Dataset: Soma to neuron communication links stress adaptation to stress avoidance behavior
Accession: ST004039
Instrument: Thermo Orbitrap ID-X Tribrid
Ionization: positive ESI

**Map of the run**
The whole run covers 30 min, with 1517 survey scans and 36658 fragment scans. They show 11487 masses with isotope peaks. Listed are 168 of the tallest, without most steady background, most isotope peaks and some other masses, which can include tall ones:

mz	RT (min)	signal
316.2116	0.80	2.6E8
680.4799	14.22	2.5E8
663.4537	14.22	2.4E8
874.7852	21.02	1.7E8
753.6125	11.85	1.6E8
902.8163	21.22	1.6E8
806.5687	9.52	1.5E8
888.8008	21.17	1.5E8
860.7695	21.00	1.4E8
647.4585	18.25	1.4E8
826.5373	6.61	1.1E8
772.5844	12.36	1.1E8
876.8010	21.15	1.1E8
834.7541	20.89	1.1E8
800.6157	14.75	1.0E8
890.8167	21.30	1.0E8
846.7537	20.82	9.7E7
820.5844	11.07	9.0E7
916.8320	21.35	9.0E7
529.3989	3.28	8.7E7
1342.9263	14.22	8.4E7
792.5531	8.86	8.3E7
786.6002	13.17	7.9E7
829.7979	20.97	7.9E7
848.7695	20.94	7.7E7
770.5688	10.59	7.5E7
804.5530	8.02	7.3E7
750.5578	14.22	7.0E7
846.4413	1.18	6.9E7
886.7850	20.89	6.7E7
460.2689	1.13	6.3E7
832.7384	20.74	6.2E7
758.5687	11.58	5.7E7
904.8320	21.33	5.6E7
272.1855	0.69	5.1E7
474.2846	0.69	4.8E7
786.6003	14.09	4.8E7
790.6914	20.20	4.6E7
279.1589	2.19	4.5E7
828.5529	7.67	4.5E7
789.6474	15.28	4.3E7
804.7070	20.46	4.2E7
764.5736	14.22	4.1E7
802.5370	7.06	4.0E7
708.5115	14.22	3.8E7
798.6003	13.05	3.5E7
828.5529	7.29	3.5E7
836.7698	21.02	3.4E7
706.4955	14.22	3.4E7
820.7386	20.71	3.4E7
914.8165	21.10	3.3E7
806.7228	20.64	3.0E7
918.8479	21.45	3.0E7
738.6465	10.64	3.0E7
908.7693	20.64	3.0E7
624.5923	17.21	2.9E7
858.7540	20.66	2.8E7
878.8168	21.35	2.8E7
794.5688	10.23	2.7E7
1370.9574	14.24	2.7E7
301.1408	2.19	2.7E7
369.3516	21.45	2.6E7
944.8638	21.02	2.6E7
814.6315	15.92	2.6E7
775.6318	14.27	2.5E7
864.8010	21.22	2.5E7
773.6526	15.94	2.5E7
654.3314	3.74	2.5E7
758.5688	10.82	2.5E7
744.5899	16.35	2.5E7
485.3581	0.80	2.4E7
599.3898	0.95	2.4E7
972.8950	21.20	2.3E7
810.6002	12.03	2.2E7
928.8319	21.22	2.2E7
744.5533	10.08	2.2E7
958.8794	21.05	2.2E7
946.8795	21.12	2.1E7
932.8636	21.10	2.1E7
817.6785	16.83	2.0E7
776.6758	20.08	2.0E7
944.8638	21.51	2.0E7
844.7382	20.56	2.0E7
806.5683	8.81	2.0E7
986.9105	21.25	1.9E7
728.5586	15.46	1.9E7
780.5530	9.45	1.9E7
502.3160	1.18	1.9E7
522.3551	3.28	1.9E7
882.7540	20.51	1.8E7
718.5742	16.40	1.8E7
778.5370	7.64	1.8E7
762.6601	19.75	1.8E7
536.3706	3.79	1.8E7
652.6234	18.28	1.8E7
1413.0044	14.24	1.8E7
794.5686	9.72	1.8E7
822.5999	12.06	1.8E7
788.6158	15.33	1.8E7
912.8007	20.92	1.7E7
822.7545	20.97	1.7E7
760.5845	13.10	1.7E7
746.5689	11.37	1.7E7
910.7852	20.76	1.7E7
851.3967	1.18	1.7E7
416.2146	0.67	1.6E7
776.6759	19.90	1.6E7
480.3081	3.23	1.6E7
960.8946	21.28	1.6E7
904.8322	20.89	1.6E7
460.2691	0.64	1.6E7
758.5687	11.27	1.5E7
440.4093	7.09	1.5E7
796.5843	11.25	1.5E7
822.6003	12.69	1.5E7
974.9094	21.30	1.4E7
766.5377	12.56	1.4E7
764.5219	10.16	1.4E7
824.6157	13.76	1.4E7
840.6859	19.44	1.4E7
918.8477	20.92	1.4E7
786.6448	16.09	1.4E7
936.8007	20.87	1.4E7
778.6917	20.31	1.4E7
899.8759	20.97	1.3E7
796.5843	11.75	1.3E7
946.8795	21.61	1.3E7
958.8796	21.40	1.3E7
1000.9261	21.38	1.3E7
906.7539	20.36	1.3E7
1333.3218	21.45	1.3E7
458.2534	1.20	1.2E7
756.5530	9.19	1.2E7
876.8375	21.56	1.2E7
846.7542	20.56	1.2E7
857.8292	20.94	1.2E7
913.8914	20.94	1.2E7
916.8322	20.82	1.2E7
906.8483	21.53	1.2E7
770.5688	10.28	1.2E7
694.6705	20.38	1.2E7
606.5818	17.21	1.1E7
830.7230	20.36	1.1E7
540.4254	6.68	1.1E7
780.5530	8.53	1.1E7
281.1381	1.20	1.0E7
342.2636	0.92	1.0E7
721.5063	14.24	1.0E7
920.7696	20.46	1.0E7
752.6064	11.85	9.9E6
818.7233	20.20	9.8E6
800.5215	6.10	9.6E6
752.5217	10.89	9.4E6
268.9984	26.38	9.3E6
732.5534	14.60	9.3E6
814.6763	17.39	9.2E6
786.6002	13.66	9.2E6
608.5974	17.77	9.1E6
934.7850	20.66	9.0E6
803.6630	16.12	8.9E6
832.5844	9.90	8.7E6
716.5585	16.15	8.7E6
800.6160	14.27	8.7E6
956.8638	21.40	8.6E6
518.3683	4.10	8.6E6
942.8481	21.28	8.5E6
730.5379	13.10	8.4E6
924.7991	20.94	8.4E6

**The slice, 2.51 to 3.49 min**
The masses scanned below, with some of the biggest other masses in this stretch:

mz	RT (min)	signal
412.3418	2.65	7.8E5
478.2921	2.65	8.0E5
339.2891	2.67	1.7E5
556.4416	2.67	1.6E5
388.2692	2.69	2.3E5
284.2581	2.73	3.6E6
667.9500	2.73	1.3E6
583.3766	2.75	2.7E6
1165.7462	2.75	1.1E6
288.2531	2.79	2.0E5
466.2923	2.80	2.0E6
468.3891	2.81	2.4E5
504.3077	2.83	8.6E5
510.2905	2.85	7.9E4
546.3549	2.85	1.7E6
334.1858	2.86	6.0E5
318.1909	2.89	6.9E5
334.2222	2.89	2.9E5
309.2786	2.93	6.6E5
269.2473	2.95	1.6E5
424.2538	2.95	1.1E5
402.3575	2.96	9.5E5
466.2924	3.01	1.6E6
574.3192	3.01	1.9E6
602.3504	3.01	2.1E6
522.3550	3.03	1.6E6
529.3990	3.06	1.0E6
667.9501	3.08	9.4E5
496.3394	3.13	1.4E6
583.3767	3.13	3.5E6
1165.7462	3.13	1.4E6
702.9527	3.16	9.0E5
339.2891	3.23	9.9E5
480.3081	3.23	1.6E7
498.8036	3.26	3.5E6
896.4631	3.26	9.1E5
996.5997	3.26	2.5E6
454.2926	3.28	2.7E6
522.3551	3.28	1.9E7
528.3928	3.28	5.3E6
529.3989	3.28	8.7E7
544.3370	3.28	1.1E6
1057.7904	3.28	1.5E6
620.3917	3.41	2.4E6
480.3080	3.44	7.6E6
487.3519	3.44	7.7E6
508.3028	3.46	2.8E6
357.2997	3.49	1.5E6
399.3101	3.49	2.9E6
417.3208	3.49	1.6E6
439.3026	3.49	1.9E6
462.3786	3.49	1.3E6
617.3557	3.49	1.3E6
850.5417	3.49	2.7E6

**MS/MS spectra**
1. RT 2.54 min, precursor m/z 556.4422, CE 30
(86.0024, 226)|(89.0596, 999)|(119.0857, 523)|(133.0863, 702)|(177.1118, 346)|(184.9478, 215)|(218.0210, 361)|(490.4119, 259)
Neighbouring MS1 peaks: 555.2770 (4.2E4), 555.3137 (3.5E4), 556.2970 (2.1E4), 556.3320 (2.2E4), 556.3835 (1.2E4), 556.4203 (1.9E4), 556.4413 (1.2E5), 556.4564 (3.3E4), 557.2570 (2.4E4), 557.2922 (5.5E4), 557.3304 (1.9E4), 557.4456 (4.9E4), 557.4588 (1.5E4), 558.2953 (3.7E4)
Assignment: Ion formula C28H62NO9+; adduct and structure open. Class: Organooxygen compounds.
Annotated peaks:
- 89.0596 C4H9O2+
- 119.0857 C9H11+
- 133.0863 C6H13O3+
- 177.1118 C8H17O4+

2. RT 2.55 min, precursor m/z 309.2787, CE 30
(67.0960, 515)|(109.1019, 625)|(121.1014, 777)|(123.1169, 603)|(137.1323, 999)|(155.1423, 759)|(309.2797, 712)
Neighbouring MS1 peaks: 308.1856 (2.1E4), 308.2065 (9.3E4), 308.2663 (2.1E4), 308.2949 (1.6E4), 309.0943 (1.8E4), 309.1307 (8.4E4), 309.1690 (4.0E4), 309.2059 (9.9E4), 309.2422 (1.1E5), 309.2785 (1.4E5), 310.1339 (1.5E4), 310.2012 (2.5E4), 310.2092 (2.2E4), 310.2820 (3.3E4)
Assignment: Ion formula C20H37O2+; adduct and structure open.
Annotated peaks:
- 109.1019 C8H13+
- 121.1014 C9H13+
- 123.1169 C9H15+
- 137.1323 C10H17+
- 155.1423 C10H19O+
- 309.2797 precursor

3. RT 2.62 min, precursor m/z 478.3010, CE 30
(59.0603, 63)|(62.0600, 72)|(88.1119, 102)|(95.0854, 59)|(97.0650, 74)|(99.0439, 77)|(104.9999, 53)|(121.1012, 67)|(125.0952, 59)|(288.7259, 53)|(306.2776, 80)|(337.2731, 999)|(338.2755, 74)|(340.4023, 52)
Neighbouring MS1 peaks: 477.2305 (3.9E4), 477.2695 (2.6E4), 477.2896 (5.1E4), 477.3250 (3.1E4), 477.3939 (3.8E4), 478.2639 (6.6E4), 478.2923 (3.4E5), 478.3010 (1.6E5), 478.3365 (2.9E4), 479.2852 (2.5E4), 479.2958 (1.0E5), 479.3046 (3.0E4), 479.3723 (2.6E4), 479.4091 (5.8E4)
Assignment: Best ion formula, uncertain: C23H44NO9+. The call may need more than this one scan. The spectrum may be mixed.
Annotated peaks:
- 95.0854 C7H11+
- 97.0650 C6H9O+
- 99.0439 C5H7O2+
- 121.1012 C9H13+
- 125.0952 C8H13O+
- 337.2731 C21H37O3+

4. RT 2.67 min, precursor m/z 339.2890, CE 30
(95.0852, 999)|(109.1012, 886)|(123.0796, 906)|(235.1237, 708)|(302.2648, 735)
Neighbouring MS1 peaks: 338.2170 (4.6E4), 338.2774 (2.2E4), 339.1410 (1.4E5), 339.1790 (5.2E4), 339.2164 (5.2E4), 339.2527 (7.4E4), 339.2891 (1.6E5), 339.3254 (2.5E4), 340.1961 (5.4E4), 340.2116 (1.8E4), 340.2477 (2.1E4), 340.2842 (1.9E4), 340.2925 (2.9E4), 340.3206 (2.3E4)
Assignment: Ion formula C21H39O3+; adduct and structure open.
Annotated peaks:
- 95.0852 C7H11+
- 109.1012 C8H13+
- 123.0796 C8H11O+
Structure candidates for C21H38O3 [M+H]+, most likely first:
- Plakortone F, CCCCC(CC)CC(C)CC1(CC)CC2(CC)OC(=O)CC2O1 (0.09)
- something else (0.91)

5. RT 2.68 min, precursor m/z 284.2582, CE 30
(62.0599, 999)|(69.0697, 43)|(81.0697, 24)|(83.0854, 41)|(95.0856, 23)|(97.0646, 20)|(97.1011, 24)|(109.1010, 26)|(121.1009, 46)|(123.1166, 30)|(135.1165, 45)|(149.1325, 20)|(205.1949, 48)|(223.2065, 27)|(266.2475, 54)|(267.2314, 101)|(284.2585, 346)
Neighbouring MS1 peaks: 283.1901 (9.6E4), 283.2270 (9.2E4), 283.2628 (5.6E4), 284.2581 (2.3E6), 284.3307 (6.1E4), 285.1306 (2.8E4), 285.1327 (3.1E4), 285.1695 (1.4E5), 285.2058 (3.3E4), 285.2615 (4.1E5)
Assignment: NAE 15:1, C17H33NO2, [M+H]+; N-acylethanolamine by its class-specific fragments. The chain is known only by its carbons and double bonds.
Annotated peaks:
- 62.0599 C2H8NO+
- 69.0697 C5H9+
- 83.0854 C6H11+
- 121.1009 C9H13+
- 135.1165 C10H15+
- 205.1949 C15H25+
- 266.2475 C17H32NO+
- 267.2314 C17H31O2+
- 284.2585 precursor

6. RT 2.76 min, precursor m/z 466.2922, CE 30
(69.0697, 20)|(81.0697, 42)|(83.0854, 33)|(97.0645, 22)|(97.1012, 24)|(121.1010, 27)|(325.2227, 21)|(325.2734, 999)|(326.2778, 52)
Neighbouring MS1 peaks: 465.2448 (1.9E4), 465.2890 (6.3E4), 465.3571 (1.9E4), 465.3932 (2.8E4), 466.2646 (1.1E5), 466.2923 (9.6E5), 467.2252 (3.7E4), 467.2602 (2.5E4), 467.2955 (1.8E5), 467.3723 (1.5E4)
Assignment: Lipid: LPE 17:1 (C22H44NO7P, [M+H]+).
Annotated peaks:
- 81.0697 C6H9+
- 325.2734 C20H37O3+

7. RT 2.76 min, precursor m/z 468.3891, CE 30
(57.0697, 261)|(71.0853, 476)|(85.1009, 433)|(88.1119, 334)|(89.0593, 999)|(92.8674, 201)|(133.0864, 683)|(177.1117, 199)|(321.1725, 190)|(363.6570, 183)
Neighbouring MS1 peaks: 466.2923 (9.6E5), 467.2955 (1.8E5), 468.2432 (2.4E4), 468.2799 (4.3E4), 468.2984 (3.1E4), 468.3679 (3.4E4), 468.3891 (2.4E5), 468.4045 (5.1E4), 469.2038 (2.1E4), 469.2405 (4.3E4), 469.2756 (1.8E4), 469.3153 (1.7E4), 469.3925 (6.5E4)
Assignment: Ion formula C24H54NO7+; adduct and structure open. Class: Organooxygen compounds.
Annotated peaks:
- 57.0697 C4H9+
- 71.0853 C5H11+
- 85.1009 C6H13+

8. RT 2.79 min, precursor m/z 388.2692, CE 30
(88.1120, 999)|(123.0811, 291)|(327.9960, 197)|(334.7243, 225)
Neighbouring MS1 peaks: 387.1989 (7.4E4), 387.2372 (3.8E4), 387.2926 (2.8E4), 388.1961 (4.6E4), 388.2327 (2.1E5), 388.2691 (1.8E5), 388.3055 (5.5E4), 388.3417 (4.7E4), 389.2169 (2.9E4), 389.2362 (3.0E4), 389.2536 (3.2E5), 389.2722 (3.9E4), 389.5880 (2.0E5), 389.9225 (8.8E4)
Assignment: Ion formula C20H38NO6+; adduct and structure open.
Annotated peaks:
- 88.1120 C5H14N+
- 123.0811 C8H11O+

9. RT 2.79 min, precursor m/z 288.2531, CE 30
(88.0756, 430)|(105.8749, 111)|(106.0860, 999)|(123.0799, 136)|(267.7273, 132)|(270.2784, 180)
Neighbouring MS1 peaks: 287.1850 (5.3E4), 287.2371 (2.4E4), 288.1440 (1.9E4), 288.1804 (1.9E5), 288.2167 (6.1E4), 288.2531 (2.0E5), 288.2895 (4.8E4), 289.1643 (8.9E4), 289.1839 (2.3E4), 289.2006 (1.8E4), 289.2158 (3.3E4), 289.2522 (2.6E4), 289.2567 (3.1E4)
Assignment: Ion formula C16H34NO3+; adduct and structure open.
Annotated peaks:
- 88.0756 C4H10NO+
- 106.0860 C4H12NO2+
- 123.0799 C8H11O+
Structure candidates, most likely first:
- Lauryl diethanolamide, CCCCCCCCCCCC(=O)N(CCO)CCO as [M+H]+ (0.26)
- CCCCCCCCCCCC(=O)OCC=CCO as [M+NH4]+ (in silico) (0.06)
- oxolan-3-yl dodecanoate, CCCCCCCCCCCC(=O)OC1CCOC1 as [M+NH4]+ (0.03)
- something else (0.65)

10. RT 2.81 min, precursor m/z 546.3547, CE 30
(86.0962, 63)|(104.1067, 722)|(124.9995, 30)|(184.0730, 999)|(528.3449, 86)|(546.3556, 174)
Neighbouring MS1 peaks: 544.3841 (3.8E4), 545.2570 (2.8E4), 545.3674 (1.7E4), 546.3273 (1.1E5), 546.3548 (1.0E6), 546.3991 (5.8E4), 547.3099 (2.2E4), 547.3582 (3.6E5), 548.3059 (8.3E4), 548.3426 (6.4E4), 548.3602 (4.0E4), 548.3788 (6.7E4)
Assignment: Lipid: LPC 20:3 (C28H52NO7P, [M+H]+).
Annotated peaks:
- 86.0962 C5H12N+
- 104.1067 C5H14NO+
- 184.0730 C5H15NO4P+
- 528.3449 C28H51NO6P+
- 546.3556 precursor

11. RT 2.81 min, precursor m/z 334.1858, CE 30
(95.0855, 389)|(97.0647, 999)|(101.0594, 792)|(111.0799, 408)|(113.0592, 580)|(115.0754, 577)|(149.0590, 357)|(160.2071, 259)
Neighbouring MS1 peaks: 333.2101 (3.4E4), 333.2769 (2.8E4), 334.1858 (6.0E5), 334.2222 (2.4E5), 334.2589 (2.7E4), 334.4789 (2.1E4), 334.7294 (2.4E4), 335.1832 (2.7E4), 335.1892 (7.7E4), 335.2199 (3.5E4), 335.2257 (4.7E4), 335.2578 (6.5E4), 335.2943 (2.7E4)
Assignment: Ion formula C15H28NO7+; adduct and structure open.
Annotated peaks:
- 95.0855 C7H11+
- 97.0647 C6H9O+
- 101.0594 C5H9O2+
- 111.0799 C7H11O+
- 113.0592 C6H9O2+
- 115.0754 C6H11O2+
- 149.0590 C9H9O2+

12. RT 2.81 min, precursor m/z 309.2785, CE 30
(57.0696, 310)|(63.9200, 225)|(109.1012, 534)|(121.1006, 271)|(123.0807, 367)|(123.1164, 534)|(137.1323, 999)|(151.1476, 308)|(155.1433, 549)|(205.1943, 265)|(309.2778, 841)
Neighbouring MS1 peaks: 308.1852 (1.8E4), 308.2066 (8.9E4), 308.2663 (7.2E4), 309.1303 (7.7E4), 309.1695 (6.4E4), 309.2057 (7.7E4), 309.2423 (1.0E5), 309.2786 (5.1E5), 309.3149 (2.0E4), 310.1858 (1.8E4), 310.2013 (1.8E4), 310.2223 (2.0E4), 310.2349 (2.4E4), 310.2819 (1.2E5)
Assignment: Ion formula C20H37O2+; adduct and structure open.
Annotated peaks:
- 57.0696 C4H9+
- 109.1012 C8H13+
- 121.1006 C9H13+
- 123.0807 C8H11O+
- 123.1164 C9H15+
- 137.1323 C10H17+
- 151.1476 C11H19+
- 155.1433 C10H19O+
- 205.1943 C15H25+
- 309.2778 precursor

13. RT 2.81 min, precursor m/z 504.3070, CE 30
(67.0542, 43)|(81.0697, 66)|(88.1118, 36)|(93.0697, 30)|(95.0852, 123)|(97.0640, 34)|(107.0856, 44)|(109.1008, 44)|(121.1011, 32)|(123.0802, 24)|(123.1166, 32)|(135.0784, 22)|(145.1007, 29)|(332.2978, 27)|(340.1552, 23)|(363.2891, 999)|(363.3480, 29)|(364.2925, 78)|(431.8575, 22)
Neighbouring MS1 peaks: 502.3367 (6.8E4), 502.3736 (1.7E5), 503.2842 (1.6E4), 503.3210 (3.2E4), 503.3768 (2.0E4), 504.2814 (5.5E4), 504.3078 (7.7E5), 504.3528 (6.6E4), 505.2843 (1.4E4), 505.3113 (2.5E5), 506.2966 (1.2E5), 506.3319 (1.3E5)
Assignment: Fragments are those of a lysophosphatidylethanolamine. Mass fits LPE 20:3, C25H46NO7P, as [M+H]+.
Annotated peaks:
- 67.0542 C5H7+
- 81.0697 C6H9+
- 95.0852 C7H11+
- 107.0856 C8H11+
- 109.1008 C8H13+
- 363.2891 C23H39O3+

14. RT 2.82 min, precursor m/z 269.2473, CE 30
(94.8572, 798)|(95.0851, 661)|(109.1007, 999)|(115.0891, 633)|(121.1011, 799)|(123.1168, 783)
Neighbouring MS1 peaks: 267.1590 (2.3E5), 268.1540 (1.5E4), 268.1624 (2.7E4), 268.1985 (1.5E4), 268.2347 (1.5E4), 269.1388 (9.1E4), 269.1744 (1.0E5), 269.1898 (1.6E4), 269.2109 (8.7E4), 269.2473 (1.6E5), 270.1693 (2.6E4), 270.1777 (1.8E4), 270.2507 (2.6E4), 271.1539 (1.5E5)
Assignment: Ion formula C17H33O2+; adduct and structure open.
Annotated peaks:
- 95.0851 C7H11+
- 109.1007 C8H13+
- 121.1011 C9H13+
- 123.1168 C9H15+

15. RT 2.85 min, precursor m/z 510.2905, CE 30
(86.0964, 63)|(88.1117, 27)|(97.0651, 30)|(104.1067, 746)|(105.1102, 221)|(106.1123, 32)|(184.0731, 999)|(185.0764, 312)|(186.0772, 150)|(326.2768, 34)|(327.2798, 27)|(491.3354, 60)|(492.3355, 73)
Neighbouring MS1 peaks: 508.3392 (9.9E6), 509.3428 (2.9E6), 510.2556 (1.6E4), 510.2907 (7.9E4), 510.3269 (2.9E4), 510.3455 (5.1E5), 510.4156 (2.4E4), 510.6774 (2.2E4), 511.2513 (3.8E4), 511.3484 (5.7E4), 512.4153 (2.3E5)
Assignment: Fragments with one fitting formula: 104.1067 C5H14NO+, 86.0964 C5H12N+. Commonly read as 104.1067 (choline), though other structures fit. The spectrum may be mixed.

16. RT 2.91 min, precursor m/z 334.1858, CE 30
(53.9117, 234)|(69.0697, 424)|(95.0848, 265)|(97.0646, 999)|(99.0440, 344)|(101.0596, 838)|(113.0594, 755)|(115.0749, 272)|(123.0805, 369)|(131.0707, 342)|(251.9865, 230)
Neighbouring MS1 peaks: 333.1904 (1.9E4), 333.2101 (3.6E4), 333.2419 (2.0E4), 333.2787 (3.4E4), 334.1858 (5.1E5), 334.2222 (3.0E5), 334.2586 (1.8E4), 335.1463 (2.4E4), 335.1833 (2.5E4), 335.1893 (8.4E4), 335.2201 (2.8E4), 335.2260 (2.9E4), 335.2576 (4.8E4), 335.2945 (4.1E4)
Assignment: Ion formula C15H28NO7+; adduct and structure open.
Annotated peaks:
- 69.0697 C5H9+
- 95.0848 C7H11+
- 97.0646 C6H9O+
- 99.0440 C5H7O2+
- 101.0596 C5H9O2+
- 113.0594 C6H9O2+
- 115.0749 C6H11O2+
- 123.0805 C8H11O+
- 131.0707 C6H11O3+

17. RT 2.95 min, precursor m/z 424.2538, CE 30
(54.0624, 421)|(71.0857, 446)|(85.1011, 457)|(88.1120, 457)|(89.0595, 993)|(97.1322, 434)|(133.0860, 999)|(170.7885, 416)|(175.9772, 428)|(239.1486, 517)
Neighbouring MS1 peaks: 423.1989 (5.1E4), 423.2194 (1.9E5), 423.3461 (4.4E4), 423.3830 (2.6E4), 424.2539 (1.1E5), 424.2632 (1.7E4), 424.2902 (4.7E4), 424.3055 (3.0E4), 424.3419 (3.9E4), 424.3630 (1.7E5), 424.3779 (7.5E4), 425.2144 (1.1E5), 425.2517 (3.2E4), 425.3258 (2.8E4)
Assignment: Best ion formula, uncertain: C19H38NO9+. Another ion of the same compound would help confirm this. The spectrum may be mixed.
Annotated peaks:
- 71.0857 C5H11+
- 85.1011 C6H13+
- 88.1120 C5H14N+
- 89.0595 C4H9O2+
- 133.0860 C6H13O3+
- 239.1486 C10H23O6+

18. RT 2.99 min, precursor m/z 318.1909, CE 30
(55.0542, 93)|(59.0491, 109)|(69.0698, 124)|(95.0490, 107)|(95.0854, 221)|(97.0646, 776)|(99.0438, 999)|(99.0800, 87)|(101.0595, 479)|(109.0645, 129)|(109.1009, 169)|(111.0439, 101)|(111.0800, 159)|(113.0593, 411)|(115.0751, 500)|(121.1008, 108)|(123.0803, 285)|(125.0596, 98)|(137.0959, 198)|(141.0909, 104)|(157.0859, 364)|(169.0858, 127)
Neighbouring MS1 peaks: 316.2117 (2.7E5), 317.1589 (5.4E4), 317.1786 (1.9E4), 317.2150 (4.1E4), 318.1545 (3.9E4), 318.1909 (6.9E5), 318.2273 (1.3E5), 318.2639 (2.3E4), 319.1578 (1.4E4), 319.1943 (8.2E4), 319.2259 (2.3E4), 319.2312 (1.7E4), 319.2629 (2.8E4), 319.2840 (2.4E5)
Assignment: Ion formula C15H28NO6+; adduct and structure open.
Annotated peaks:
- 55.0542 C4H7+
- 59.0491 C3H7O+
- 69.0698 C5H9+
- 95.0490 C6H7O+
- 95.0854 C7H11+
- 97.0646 C6H9O+
- 99.0438 C5H7O2+
- 99.0800 C6H11O+
- 101.0595 C5H9O2+
- 109.0645 C7H9O+
- 109.1009 C8H13+
- 111.0439 C6H7O2+
- 111.0800 C7H11O+
- 113.0593 C6H9O2+
- 115.0751 C6H11O2+
- 121.1008 C9H13+
- 123.0803 C8H11O+
- 125.0596 C7H9O2+
- 137.0959 C9H13O+
- 141.0909 C8H13O2+
- 157.0859 C8H13O3+
- 169.0858 C9H13O3+

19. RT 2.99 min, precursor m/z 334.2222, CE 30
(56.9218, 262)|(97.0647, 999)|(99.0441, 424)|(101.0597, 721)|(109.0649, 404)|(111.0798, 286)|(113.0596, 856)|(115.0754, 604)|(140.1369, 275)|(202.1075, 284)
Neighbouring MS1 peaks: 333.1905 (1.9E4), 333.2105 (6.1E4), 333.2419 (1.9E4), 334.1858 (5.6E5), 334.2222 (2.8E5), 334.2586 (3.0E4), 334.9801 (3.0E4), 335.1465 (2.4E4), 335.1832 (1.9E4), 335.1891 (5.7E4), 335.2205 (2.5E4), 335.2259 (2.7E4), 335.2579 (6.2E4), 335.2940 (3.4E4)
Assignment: Ion formula C16H32NO6+; adduct and structure open.
Annotated peaks:
- 97.0647 C6H9O+
- 99.0441 C5H7O2+
- 101.0597 C5H9O2+
- 109.0649 C7H9O+
- 111.0798 C7H11O+
- 113.0596 C6H9O2+
- 115.0754 C6H11O2+
- 202.1075 C9H16NO4+

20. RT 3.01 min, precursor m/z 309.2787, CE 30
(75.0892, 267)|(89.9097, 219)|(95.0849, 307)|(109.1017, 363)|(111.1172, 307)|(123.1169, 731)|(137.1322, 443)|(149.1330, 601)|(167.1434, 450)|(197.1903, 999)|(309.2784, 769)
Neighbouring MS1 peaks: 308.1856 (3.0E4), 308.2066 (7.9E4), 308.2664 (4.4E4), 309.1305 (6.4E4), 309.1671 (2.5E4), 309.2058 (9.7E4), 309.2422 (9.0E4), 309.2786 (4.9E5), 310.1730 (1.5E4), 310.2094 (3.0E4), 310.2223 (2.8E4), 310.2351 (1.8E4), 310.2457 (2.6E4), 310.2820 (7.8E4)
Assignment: Ion formula C20H37O2+; adduct and structure open.
Annotated peaks:
- 95.0849 C7H11+
- 109.1017 C8H13+
- 111.1172 C8H15+
- 123.1169 C9H15+
- 137.1322 C10H17+
- 149.1330 C11H17+
- 167.1434 C11H19O+
- 197.1903 C13H25O+
- 309.2784 precursor

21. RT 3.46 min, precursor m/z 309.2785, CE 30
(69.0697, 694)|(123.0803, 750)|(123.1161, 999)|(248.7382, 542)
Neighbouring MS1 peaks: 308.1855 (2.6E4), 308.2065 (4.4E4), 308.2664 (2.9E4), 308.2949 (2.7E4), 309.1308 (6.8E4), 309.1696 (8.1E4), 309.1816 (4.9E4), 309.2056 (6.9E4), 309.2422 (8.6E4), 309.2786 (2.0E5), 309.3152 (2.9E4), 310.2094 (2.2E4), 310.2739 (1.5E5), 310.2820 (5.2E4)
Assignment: Ion formula C20H37O2+; adduct and structure open.
Annotated peaks:
- 69.0697 C5H9+
- 123.0803 C8H11O+
- 123.1161 C9H15+
Structure candidates, most likely first:
- CCCC(O)COC1CC(C)(C)C2CCC3(C)CCCC12C3 as [M+H]+ (0.18)
- CCCC(CO)OC1CC(C)(C)C2CCC3(C)CCCC12C3 as [M+H]+ (0.11)
- CC(CCO)CCC1C(C)(O)C(O)CC2C(C)(C)CCCC21C as [M+H-H2O]+ (0.05)
- something else (0.66)

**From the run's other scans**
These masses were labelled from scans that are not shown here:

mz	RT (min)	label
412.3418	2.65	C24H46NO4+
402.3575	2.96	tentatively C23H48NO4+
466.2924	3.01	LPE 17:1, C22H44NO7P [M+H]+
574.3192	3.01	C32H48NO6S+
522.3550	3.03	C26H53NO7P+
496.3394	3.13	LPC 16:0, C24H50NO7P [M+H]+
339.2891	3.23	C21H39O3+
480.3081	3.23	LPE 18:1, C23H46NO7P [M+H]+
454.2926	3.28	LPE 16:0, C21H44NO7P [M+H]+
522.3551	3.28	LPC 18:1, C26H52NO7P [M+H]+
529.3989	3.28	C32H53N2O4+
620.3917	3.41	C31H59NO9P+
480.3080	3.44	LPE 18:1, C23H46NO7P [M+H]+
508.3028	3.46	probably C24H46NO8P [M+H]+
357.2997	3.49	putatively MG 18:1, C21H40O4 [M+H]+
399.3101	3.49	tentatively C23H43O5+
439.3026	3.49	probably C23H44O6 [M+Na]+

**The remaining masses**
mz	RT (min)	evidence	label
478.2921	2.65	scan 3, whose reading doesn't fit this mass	unknown
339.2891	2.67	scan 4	C21H39O3+
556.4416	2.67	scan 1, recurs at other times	C28H62NO9+ (perhaps background, or a peak's tail)
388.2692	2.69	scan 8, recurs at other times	C20H38NO6+ (perhaps background, or a peak's tail)
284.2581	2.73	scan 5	NAE 15:1, C17H33NO2 [M+H]+
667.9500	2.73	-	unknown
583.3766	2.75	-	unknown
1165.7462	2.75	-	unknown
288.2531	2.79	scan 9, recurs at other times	C16H34NO3+ (perhaps background, or a peak's tail)
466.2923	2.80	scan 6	LPE 17:1, C22H44NO7P [M+H]+
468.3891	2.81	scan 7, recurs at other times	C24H54NO7+ (perhaps background, or a peak's tail)
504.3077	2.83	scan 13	LPE 20:3, C25H46NO7P [M+H]+
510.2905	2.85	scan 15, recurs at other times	unknown (perhaps background, or a peak's tail)
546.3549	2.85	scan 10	LPC 20:3, C28H52NO7P [M+H]+
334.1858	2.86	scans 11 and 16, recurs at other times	C15H28NO7+ (perhaps background, or a peak's tail)
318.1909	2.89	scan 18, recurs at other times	C15H28NO6+ (perhaps background, or a peak's tail)
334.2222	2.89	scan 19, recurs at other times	C16H32NO6+ (perhaps background, or a peak's tail)
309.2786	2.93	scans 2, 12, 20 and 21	C20H37O2+
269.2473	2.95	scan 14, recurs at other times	C17H33O2+ (perhaps background, or a peak's tail)
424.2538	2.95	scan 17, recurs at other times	tentatively C19H38NO9+ (the spectrum may be mixed) (perhaps background, or a peak's tail)
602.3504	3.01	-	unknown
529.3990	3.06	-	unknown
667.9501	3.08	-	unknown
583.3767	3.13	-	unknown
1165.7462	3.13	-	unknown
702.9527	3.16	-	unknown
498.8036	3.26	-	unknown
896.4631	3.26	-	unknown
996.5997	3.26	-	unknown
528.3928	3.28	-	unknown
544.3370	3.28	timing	probably [M+Na]+ of the molecule that gives 522.3551 (LPC 18:1)
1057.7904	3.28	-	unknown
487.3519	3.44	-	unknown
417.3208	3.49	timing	probably [M+H]+ of the molecule that gives 439.3026 (C23H44O6)
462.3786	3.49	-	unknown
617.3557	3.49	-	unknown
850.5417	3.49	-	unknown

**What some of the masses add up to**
- At 3.28 min, 2 masses probably come from one molecule, LPC 18:1 (C26H52NO7P): 522.3551 [M+H]+ and 544.3370 [M+Na]+.
- At 3.49 min, 2 masses probably come from one molecule, C23H44O6: 439.3026 [M+Na]+ and 417.3208 [M+H]+.